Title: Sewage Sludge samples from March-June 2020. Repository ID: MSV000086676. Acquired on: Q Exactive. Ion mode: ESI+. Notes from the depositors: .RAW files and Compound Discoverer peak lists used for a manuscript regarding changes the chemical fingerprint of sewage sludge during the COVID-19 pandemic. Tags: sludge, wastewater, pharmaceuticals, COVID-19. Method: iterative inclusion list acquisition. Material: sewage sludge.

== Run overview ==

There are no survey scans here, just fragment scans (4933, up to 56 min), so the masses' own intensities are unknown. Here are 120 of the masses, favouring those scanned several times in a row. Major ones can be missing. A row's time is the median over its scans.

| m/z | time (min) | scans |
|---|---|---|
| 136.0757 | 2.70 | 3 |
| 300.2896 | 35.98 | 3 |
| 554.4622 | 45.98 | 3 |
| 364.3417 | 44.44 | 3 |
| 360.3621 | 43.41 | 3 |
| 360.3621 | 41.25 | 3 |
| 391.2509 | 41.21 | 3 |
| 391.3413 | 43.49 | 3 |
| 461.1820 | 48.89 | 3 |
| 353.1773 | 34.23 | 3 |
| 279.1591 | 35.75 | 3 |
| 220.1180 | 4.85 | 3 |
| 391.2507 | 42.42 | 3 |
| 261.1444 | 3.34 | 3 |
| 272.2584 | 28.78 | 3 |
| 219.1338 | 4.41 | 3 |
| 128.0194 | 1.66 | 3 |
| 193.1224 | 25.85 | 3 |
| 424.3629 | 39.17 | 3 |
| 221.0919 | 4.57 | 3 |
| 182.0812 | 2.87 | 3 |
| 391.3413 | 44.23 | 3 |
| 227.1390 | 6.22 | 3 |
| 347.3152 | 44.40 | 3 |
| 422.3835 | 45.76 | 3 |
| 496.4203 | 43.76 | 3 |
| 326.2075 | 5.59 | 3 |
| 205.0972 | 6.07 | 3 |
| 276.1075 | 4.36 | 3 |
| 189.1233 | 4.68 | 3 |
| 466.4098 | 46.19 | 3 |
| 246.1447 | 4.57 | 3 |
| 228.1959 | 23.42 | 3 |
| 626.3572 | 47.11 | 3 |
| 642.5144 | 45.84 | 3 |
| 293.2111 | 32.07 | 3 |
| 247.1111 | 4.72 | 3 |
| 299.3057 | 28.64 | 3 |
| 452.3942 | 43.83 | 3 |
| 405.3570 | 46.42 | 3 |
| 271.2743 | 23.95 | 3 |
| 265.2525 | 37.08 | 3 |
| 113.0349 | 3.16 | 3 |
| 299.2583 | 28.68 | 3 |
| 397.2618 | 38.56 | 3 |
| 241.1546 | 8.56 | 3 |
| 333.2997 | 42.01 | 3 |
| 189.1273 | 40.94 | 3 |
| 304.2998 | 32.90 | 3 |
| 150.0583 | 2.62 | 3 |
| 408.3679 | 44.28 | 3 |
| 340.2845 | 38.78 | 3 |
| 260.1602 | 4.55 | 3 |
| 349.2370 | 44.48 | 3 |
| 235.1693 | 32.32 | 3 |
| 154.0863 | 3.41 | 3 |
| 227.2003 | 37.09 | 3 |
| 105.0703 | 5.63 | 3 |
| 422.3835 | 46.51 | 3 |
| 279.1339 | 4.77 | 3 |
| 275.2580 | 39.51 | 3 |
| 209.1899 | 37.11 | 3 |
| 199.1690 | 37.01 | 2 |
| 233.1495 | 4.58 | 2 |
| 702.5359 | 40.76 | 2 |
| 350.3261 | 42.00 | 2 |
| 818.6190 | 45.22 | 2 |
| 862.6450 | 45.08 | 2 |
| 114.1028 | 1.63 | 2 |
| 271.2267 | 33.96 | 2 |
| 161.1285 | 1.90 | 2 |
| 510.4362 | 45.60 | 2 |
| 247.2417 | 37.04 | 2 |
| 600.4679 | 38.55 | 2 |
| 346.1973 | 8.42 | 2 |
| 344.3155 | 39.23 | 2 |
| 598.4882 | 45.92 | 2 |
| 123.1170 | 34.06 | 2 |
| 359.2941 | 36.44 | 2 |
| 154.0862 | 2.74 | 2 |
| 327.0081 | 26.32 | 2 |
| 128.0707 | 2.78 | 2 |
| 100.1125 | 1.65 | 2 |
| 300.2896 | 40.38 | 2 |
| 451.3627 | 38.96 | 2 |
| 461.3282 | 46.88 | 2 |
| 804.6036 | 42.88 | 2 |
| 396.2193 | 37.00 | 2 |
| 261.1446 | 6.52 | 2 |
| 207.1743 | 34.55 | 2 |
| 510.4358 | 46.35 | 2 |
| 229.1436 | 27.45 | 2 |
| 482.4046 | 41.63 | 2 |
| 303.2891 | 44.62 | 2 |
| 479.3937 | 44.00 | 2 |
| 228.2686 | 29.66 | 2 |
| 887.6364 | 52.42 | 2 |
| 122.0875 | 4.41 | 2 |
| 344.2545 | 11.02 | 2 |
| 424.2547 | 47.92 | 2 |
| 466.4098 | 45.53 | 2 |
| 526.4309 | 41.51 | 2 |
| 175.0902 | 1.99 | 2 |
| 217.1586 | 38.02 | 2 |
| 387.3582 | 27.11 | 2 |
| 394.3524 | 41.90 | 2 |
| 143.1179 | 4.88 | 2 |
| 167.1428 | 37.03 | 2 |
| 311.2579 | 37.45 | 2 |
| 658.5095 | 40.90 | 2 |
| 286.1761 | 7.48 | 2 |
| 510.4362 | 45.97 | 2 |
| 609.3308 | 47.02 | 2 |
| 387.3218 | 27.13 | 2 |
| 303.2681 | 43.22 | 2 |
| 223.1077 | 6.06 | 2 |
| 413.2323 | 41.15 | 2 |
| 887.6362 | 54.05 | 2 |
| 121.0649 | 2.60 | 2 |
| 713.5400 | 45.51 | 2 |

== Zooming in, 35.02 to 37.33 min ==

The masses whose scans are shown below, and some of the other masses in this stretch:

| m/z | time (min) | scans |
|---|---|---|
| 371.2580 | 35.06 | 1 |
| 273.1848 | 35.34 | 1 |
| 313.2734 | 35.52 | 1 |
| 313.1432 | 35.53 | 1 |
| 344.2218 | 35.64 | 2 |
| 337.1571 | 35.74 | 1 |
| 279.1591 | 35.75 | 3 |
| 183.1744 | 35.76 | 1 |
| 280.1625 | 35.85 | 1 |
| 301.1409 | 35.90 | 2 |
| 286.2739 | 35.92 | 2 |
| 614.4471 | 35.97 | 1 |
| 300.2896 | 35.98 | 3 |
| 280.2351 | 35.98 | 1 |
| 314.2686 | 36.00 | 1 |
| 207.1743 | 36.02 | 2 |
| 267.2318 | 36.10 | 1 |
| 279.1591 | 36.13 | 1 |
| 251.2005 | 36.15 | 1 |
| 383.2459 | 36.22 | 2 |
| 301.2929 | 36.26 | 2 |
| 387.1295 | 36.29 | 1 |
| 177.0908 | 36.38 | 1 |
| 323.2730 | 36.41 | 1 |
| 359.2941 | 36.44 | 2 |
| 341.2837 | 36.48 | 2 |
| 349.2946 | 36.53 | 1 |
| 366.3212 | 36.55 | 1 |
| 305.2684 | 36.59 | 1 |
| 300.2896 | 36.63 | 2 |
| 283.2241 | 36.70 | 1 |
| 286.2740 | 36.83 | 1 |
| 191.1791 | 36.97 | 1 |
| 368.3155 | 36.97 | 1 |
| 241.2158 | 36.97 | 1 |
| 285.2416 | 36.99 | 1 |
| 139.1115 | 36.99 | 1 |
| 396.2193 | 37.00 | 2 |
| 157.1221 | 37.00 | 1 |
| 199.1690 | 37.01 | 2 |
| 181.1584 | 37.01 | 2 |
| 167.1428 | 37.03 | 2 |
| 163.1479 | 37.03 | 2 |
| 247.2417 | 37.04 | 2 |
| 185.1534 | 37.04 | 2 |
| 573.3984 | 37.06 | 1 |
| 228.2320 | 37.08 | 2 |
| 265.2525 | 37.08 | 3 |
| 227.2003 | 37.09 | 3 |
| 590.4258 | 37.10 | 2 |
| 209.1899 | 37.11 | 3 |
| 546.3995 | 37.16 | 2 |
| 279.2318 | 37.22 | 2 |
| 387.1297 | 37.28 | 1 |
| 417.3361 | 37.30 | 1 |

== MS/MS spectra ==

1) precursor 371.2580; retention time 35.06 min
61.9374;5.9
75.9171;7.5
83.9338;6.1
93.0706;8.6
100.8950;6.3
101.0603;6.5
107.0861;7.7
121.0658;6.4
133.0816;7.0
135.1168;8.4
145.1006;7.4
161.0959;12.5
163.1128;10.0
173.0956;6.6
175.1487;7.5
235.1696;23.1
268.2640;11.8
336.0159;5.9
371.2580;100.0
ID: Composition C24H35O3+; not identified further.

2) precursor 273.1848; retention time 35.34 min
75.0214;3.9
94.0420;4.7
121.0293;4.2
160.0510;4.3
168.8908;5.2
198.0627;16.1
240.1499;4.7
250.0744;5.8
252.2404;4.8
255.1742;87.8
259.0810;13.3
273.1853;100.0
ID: Mass differences fit H2O to 255.1742. Tentatively Galaxolidone, CC1COC(=O)c2cc3c(cc21)C(C)(C)C(C)C3(C)C (C18H24O2, [M+H]+).

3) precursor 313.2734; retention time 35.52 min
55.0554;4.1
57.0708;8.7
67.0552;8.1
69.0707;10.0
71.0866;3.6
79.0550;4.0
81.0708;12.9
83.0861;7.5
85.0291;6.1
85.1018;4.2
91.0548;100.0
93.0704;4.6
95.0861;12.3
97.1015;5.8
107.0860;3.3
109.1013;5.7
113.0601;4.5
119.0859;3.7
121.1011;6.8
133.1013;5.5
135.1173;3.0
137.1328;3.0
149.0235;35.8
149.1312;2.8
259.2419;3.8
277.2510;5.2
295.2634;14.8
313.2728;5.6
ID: Fragments: 295.2634 C19H35O2+, 95.0861 C7H11+, 91.0548 C7H7+, 81.0708 C6H9+. Composition C19H37O3+; not identified further.

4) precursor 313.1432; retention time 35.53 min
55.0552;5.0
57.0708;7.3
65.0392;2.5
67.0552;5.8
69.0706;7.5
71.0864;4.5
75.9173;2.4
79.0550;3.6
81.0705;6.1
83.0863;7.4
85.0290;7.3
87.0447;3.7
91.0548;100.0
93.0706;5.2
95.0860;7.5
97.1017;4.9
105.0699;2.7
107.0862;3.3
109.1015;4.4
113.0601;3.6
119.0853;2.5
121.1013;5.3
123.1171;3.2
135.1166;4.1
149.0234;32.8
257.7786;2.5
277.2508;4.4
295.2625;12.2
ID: Assigned ions: 149.0234 C8H5O3+, 91.0548 C7H7+, 69.0706 C5H9+. Likely formula C19H20O4 ([M+H]+, ion C19H21O4+). Likely class: Benzene and substituted derivatives.
Ranked candidates for C19H20O4 [M+H]+: 12% Benzyl butyl phthalate, CCCCOC(=O)c1ccccc1C(=O)OCc1ccccc1 | 88% other

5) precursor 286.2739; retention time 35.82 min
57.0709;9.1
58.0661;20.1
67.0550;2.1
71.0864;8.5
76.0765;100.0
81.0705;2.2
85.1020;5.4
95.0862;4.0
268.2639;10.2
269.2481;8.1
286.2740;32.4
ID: Peaks explained: 269.2481 C17H33O2+, 268.2639 C17H34NO+, 76.0765 C3H10NO+, 71.0864 C5H11+, 58.0661 C3H8N+, 57.0709 C4H9+. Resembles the [M+H]+ spectrum of Lauric isopropanolamide (CCCCCCCCCCCC(=O)NCC(C)O, m/z 258.2428); the precursor differs by +C2H4. (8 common, 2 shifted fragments) That gives C17H35NO2 ([M+H]+). Most simply C2H4 more (chain two carbons longer, or two methyls), position undetermined.

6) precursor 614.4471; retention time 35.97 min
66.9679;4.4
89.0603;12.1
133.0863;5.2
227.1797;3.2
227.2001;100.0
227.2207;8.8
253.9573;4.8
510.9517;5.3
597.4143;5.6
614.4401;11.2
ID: Low-mass fragments fit 133.0863 C6H13O3+, 89.0603 C4H9O2+. No confident formula. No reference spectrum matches.

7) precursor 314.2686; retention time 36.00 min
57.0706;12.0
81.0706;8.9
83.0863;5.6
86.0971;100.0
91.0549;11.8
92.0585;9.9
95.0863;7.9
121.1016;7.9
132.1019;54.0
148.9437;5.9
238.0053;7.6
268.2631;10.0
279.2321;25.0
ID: Composition C18H36NO3+; not identified further. Likely class: Carboxylic acids and derivatives.

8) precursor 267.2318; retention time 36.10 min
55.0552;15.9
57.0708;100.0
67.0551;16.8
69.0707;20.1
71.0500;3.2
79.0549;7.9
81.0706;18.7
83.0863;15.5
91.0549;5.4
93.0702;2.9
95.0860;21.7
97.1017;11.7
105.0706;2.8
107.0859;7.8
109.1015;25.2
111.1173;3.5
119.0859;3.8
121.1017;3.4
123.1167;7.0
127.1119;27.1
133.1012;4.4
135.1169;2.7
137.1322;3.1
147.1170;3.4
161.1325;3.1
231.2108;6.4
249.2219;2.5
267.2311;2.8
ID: Fragments: 127.1119 C8H15O+, 109.1015 C8H13+, 57.0708 C4H9+. Composition C17H31O2+; not identified further.
Ranked candidates for C17H32O3 [M+H-H2O]+: 13% 10-oxoheptadecanoic acid, CCCCCCCC(=O)CCCCCCCCC(=O)O (in silico) | 4% 13-oxoheptadecanoic acid, CCCCC(=O)CCCCCCCCCCCC(=O)O | 83% other

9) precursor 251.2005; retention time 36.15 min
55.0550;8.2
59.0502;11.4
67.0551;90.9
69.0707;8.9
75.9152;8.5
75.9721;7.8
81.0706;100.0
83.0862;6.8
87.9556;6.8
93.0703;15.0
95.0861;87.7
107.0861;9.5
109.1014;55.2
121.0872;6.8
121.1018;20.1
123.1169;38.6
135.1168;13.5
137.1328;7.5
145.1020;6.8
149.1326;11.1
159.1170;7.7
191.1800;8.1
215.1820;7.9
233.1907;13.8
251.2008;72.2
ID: Composition C16H27O2+; not identified further.

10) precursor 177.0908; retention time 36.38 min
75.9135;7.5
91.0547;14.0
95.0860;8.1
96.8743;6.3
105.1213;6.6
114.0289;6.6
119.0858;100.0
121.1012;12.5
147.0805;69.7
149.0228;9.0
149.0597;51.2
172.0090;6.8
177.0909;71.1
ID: Peaks explained: 149.0597 C9H9O2+, 147.0805 C10H11O+, 121.1012 C9H13+, 119.0858 C9H11+, 95.0860 C7H11+, 91.0547 C7H7+. Composition C11H13O2+; not identified further. Likely class: Benzodioxoles.
Ranked candidates for C11H14O3 [M+H-H2O]+: 18% 1-(6-methyl-1,3-benzodioxol-5-yl)propan-2-ol, Cc1cc2c(cc1CC(C)O)OCO2 | 4% 1-(7-methyl-1,3-benzodioxol-5-yl)propan-2-ol, Cc1cc(CC(C)O)cc2c1OCO2 | 3% (6-propyl-1,3-benzodioxol-5-yl)methanol, CCCc1cc2c(cc1CO)OCO2 | 75% other

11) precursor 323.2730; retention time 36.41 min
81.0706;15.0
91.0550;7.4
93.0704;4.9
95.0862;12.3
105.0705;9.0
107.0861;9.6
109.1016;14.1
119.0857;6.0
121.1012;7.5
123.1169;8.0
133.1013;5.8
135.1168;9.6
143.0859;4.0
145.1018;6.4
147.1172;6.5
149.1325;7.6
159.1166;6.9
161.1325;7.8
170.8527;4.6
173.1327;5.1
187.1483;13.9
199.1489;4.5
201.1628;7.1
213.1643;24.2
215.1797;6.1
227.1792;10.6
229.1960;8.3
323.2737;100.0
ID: Peaks explained: 213.1643 C16H21+, 187.1483 C14H19+, 109.1016 C8H13+, 107.0861 C8H11+, 95.0862 C7H11+, 81.0706 C6H9+. Composition C24H35+; not identified further.

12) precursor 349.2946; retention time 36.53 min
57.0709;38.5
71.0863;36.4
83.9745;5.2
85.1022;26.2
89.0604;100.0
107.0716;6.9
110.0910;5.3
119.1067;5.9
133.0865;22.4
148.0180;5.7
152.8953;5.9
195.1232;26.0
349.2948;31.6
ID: Fragment formulas: 71.0863 C5H11+, 57.0709 C4H9+. Likely 2-[2-[2-(2-undecoxyethoxy)ethoxy]ethoxy]ethanol, CCCCCCCCCCCOCCOCCOCCOCCO or a close isomer (C19H40O5, [M+H]+).

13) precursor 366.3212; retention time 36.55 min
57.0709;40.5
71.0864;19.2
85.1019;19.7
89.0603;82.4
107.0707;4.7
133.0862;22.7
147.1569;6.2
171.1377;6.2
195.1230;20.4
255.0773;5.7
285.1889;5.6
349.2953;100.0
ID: Comes out with scan 12, and the two masses fit one molecule, C19H40O5, as [M+H]+ there and [M+NH4]+ here. That would make the ion C19H44NO5+.
Ranked candidates for C19H40O5 [M+NH4]+: 50% 2-[2-[2-(2-undecoxyethoxy)ethoxy]ethoxy]ethanol, CCCCCCCCCCCOCCOCCOCCOCCO | 4% 2-[2-[2-[2-(9-methyldecoxy)ethoxy]ethoxy]ethoxy]ethanol, CC(C)CCCCCCCCOCCOCCOCCOCCO | 46% other

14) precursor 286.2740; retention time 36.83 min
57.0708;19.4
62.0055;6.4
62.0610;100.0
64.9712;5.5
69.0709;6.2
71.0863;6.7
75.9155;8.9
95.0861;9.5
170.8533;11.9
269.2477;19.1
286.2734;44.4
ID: Assigned product ions: 269.2477 C17H33O2+, 62.0610 C2H8NO+, 57.0708 C4H9+. Level 3: NAE 15:0 | C17H35NO2 | [M+H]+. The spectrum gives chain length, not branching or attachment site.

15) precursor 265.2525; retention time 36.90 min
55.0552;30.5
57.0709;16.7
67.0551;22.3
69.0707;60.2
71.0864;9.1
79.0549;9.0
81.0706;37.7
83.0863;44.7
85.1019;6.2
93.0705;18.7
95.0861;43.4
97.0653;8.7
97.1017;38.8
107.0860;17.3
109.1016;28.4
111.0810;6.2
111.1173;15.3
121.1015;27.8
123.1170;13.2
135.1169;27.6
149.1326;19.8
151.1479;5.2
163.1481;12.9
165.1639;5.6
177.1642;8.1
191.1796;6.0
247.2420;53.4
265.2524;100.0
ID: Assigned ions: 95.0861 C7H11+, 83.0863 C6H11+, 69.0707 C5H9+. Composition C18H33O+; not identified further. Likely class: Fatty Acyls.

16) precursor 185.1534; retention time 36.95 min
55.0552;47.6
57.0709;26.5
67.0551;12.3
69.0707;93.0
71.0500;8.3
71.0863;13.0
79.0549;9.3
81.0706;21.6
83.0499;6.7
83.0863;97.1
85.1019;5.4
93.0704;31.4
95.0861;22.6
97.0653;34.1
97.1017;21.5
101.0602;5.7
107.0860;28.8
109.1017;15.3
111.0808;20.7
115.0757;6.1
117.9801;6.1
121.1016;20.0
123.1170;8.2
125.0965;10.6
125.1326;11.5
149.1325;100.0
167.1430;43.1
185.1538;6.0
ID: Mass differences fit H2O to 167.1430, 2 H2O to 149.1325, C2H4O2 to 125.1326. Assigned product ions: 149.1325 C11H17+, 83.0863 C6H11+, 69.0707 C5H9+, 55.0552 C4H7+. Likely delta-Undecalactone, CCCCCCC1CCCC(=O)O1 or a close isomer (C11H20O2, [M+H]+).
Ranked candidates: 31% delta-Undecalactone, CCCCCCC1CCCC(=O)O1 as [M+H]+ | 6% 11-hydroxyundecanoic acid, O=C(O)CCCCCCCCCCO as [M+H-H2O]+ | 4% CCCCCCC1(C)CCC(=O)O1 as [M+H]+ | 59% other

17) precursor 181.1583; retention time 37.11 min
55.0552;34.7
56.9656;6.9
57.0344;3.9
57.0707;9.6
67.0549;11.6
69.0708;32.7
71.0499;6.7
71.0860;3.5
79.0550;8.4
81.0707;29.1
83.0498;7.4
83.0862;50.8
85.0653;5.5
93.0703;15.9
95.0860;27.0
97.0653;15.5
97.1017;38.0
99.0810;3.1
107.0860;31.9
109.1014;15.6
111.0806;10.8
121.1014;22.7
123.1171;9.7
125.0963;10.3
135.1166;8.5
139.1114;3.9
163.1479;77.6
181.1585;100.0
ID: Fragment formulas: 163.1479 C12H19+, 97.1017 C7H13+, 83.0862 C6H11+. Composition C12H21O+; not identified further. Likely class: Fatty Acyls.

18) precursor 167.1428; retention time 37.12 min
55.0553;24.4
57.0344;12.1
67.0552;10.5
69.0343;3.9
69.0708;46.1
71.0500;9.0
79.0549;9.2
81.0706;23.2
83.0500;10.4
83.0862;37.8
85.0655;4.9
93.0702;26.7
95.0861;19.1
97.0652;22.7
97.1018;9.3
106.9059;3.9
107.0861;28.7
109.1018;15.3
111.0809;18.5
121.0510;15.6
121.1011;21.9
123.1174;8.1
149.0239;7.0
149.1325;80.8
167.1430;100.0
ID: Appears at about the same time as scan 16, and the two masses fit one molecule, C11H20O2, as [M+H]+ there and [M+H-H2O]+ here. So this ion is probably C11H19O+.

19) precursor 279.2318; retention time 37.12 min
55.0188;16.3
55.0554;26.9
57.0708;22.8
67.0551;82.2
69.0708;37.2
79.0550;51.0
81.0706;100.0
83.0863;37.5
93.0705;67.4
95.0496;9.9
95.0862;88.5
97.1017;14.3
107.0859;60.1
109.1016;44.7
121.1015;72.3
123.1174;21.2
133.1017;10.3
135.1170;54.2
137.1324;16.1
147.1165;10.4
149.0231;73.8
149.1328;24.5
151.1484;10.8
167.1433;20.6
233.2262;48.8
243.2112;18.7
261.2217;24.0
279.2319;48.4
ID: Composition C18H31O2+; not identified further. Likely class: Fatty Acyls.

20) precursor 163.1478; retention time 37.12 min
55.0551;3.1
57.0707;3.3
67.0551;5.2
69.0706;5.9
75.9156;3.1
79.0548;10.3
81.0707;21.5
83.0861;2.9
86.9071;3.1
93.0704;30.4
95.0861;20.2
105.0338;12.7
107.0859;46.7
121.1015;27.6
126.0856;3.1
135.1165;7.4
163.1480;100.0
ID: Composition C12H19+; not identified further. May be an in-source fragment.

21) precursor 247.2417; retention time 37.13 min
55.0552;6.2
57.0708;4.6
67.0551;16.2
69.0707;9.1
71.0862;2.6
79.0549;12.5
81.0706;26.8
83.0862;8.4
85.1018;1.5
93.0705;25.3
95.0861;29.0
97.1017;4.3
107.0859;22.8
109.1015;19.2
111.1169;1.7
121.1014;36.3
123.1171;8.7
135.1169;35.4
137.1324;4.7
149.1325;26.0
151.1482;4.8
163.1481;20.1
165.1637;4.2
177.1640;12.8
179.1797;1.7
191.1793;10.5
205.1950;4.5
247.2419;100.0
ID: Assigned product ions: 135.1169 C10H15+, 121.1014 C9H13+, 95.0861 C7H11+, 81.0706 C6H9+. Composition C18H31+; not identified further.

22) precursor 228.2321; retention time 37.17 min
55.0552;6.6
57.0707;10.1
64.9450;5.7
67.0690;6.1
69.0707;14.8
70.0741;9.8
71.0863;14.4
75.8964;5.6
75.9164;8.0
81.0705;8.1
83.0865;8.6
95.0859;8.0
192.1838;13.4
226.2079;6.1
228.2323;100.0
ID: Fragments: 71.0863 C5H11+, 69.0707 C5H9+. Composition C14H30NO+; not identified further.

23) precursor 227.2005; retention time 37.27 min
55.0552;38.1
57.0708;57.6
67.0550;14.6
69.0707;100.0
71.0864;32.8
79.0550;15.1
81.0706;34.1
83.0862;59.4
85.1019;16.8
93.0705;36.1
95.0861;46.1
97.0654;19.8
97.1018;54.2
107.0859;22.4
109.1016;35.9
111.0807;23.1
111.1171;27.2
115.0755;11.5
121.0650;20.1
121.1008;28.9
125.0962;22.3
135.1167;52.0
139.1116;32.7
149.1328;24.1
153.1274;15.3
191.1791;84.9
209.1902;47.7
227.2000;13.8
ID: Assigned product ions: 97.1018 C7H13+, 83.0862 C6H11+, 69.0707 C5H9+, 57.0708 C4H9+. Composition C14H27O2+; not identified further.

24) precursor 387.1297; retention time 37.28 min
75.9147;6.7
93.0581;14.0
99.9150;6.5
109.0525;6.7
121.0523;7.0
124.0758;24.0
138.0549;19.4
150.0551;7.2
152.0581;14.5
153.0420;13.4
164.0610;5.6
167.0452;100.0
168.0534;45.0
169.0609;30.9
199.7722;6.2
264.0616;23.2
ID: Likely formula C18H18N4O6 ([M+H]+, ion C18H19N4O6+).
Ranked candidates for C18H18N4O6 [M+H]+: 49% COc1cc([N+](=O)[O-])ccc1N=NC(C(C)=O)C(=O)Nc1ccccc1OC | 18% COc1ccc(N=NC(C(C)=O)C(=O)Nc2ccccc2OC)c([N+](=O)[O-])c1 | 33% other

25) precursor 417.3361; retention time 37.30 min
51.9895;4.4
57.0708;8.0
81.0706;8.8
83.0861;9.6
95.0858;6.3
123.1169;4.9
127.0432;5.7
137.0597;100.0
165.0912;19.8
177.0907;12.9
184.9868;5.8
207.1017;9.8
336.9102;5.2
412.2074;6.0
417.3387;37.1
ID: Fragment formulas: 177.0907 C11H13O2+, 165.0912 C10H13O2+, 137.0597 C8H9O2+. Composition C27H45O3+; not identified further.

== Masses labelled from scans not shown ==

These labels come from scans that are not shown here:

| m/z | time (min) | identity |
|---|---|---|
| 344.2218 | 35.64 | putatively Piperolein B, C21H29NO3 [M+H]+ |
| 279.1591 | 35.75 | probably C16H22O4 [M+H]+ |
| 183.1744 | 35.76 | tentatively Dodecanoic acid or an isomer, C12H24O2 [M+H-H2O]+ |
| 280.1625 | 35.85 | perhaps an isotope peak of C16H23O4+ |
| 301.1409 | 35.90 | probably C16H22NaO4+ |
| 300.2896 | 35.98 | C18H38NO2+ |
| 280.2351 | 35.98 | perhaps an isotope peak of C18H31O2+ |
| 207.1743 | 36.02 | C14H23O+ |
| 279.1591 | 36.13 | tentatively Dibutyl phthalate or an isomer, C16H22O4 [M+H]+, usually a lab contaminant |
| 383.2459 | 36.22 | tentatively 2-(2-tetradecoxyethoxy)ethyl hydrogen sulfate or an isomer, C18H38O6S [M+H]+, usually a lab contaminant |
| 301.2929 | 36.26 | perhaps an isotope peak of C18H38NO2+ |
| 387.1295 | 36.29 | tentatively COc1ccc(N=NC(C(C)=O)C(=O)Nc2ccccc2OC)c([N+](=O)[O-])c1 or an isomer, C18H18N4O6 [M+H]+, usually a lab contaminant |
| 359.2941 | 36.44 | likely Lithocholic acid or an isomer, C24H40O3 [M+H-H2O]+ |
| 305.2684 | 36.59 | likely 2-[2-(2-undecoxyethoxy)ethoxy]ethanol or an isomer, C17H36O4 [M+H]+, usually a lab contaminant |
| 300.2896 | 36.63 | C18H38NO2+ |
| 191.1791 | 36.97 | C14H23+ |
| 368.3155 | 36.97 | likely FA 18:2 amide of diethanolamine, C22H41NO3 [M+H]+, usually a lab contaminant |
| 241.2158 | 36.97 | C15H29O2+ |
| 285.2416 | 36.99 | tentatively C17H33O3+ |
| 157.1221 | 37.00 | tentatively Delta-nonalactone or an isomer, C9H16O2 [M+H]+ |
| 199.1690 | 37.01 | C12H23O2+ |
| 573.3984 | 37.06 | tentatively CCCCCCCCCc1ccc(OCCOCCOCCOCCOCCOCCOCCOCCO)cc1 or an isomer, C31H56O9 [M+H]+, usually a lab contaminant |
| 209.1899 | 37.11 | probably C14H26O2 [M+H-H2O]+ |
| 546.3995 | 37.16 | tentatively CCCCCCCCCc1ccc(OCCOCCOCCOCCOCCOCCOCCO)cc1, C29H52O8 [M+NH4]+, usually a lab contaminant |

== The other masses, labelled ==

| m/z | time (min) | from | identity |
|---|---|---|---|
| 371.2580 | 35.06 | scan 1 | C24H35O3+ |
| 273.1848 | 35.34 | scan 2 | tentatively Galaxolidone, C18H24O2 [M+H]+, usually a lab contaminant |
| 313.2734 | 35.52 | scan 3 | C19H37O3+ |
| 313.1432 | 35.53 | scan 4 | probably C19H20O4 [M+H]+ |
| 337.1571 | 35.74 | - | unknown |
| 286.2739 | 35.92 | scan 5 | probably C17H35NO2 [M+H]+ |
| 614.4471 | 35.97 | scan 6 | unknown |
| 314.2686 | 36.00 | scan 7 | C18H36NO3+ |
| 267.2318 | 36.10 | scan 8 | C17H31O2+ |
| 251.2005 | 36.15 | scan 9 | C16H27O2+ |
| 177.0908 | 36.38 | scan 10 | C11H13O2+ |
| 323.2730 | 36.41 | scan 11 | C24H35+ |
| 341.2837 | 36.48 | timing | probably [M+H-2H2O]+ of the molecule that gives 359.2941 (likely Lithocholic acid or an isomer) |
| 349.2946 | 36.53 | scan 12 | likely 2-[2-[2-(2-undecoxyethoxy)ethoxy]ethoxy]ethanol or an isomer, C19H40O5 [M+H]+, usually a lab contaminant |
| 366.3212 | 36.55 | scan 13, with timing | probably [M+NH4]+ of the molecule that gives 349.2946 (C19H40O5), usually a lab contaminant |
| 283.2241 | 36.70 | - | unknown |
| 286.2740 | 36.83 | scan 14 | NAE 15:0, C17H35NO2 [M+H]+ |
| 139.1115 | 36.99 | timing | probably [M+H-H2O]+ of the molecule that gives 157.1221 (tentatively Delta-nonalactone or an isomer) |
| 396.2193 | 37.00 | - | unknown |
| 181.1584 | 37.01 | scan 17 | C12H21O+ |
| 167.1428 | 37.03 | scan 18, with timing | probably [M+H-H2O]+ of the molecule that gives 185.1534 (likely delta-Undecalactone or an isomer) |
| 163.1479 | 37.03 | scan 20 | C12H19+ |
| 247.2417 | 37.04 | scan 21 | C18H31+ |
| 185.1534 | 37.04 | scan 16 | likely delta-Undecalactone or an isomer, C11H20O2 [M+H]+ |
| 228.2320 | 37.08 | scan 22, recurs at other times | C14H30NO+ (perhaps background, or a peak's tail) |
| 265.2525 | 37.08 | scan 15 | C18H33O+ |
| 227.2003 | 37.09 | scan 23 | C14H27O2+ |
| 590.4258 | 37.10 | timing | probably [M+NH4]+ of the molecule that gives 573.3984 (tentatively CCCCCCCCCc1ccc(OCCOCCOCCOCCOCCOCCOCCOCCO)cc1 or an isomer), usually a lab contaminant |
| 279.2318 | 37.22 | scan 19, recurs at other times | C18H31O2+ (perhaps background, or a peak's tail) |
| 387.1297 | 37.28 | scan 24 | probably C18H18N4O6 [M+H]+ |
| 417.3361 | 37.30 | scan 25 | C27H45O3+ |

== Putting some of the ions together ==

- At 36.44 min, 2 masses probably come from one molecule, likely Lithocholic acid or an isomer (C24H40O3): 359.2941 [M+H-H2O]+ and 341.2837 [M+H-2H2O]+.
- At 36.53 min, 2 masses probably come from one molecule, likely 2-[2-[2-(2-undecoxyethoxy)ethoxy]ethoxy]ethanol or an isomer (C19H40O5), usually a lab contaminant: 349.2946 [M+H]+ and 366.3212 [M+NH4]+.
- At 37.00 min, 2 masses probably come from one molecule, tentatively Delta-nonalactone or an isomer (C9H16O2): 157.1221 [M+H]+ and 139.1115 [M+H-H2O]+.
- At 37.04 min, 2 masses probably come from one molecule, likely delta-Undecalactone or an isomer (C11H20O2): 185.1534 [M+H]+ and 167.1428 [M+H-H2O]+.
- At 37.06 min, 2 masses probably come from one molecule, tentatively CCCCCCCCCc1ccc(OCCOCCOCCOCCOCCOCCOCCOCCO)cc1 or an isomer (C31H56O9), usually a lab contaminant: 573.3984 [M+H]+ and 590.4258 [M+NH4]+.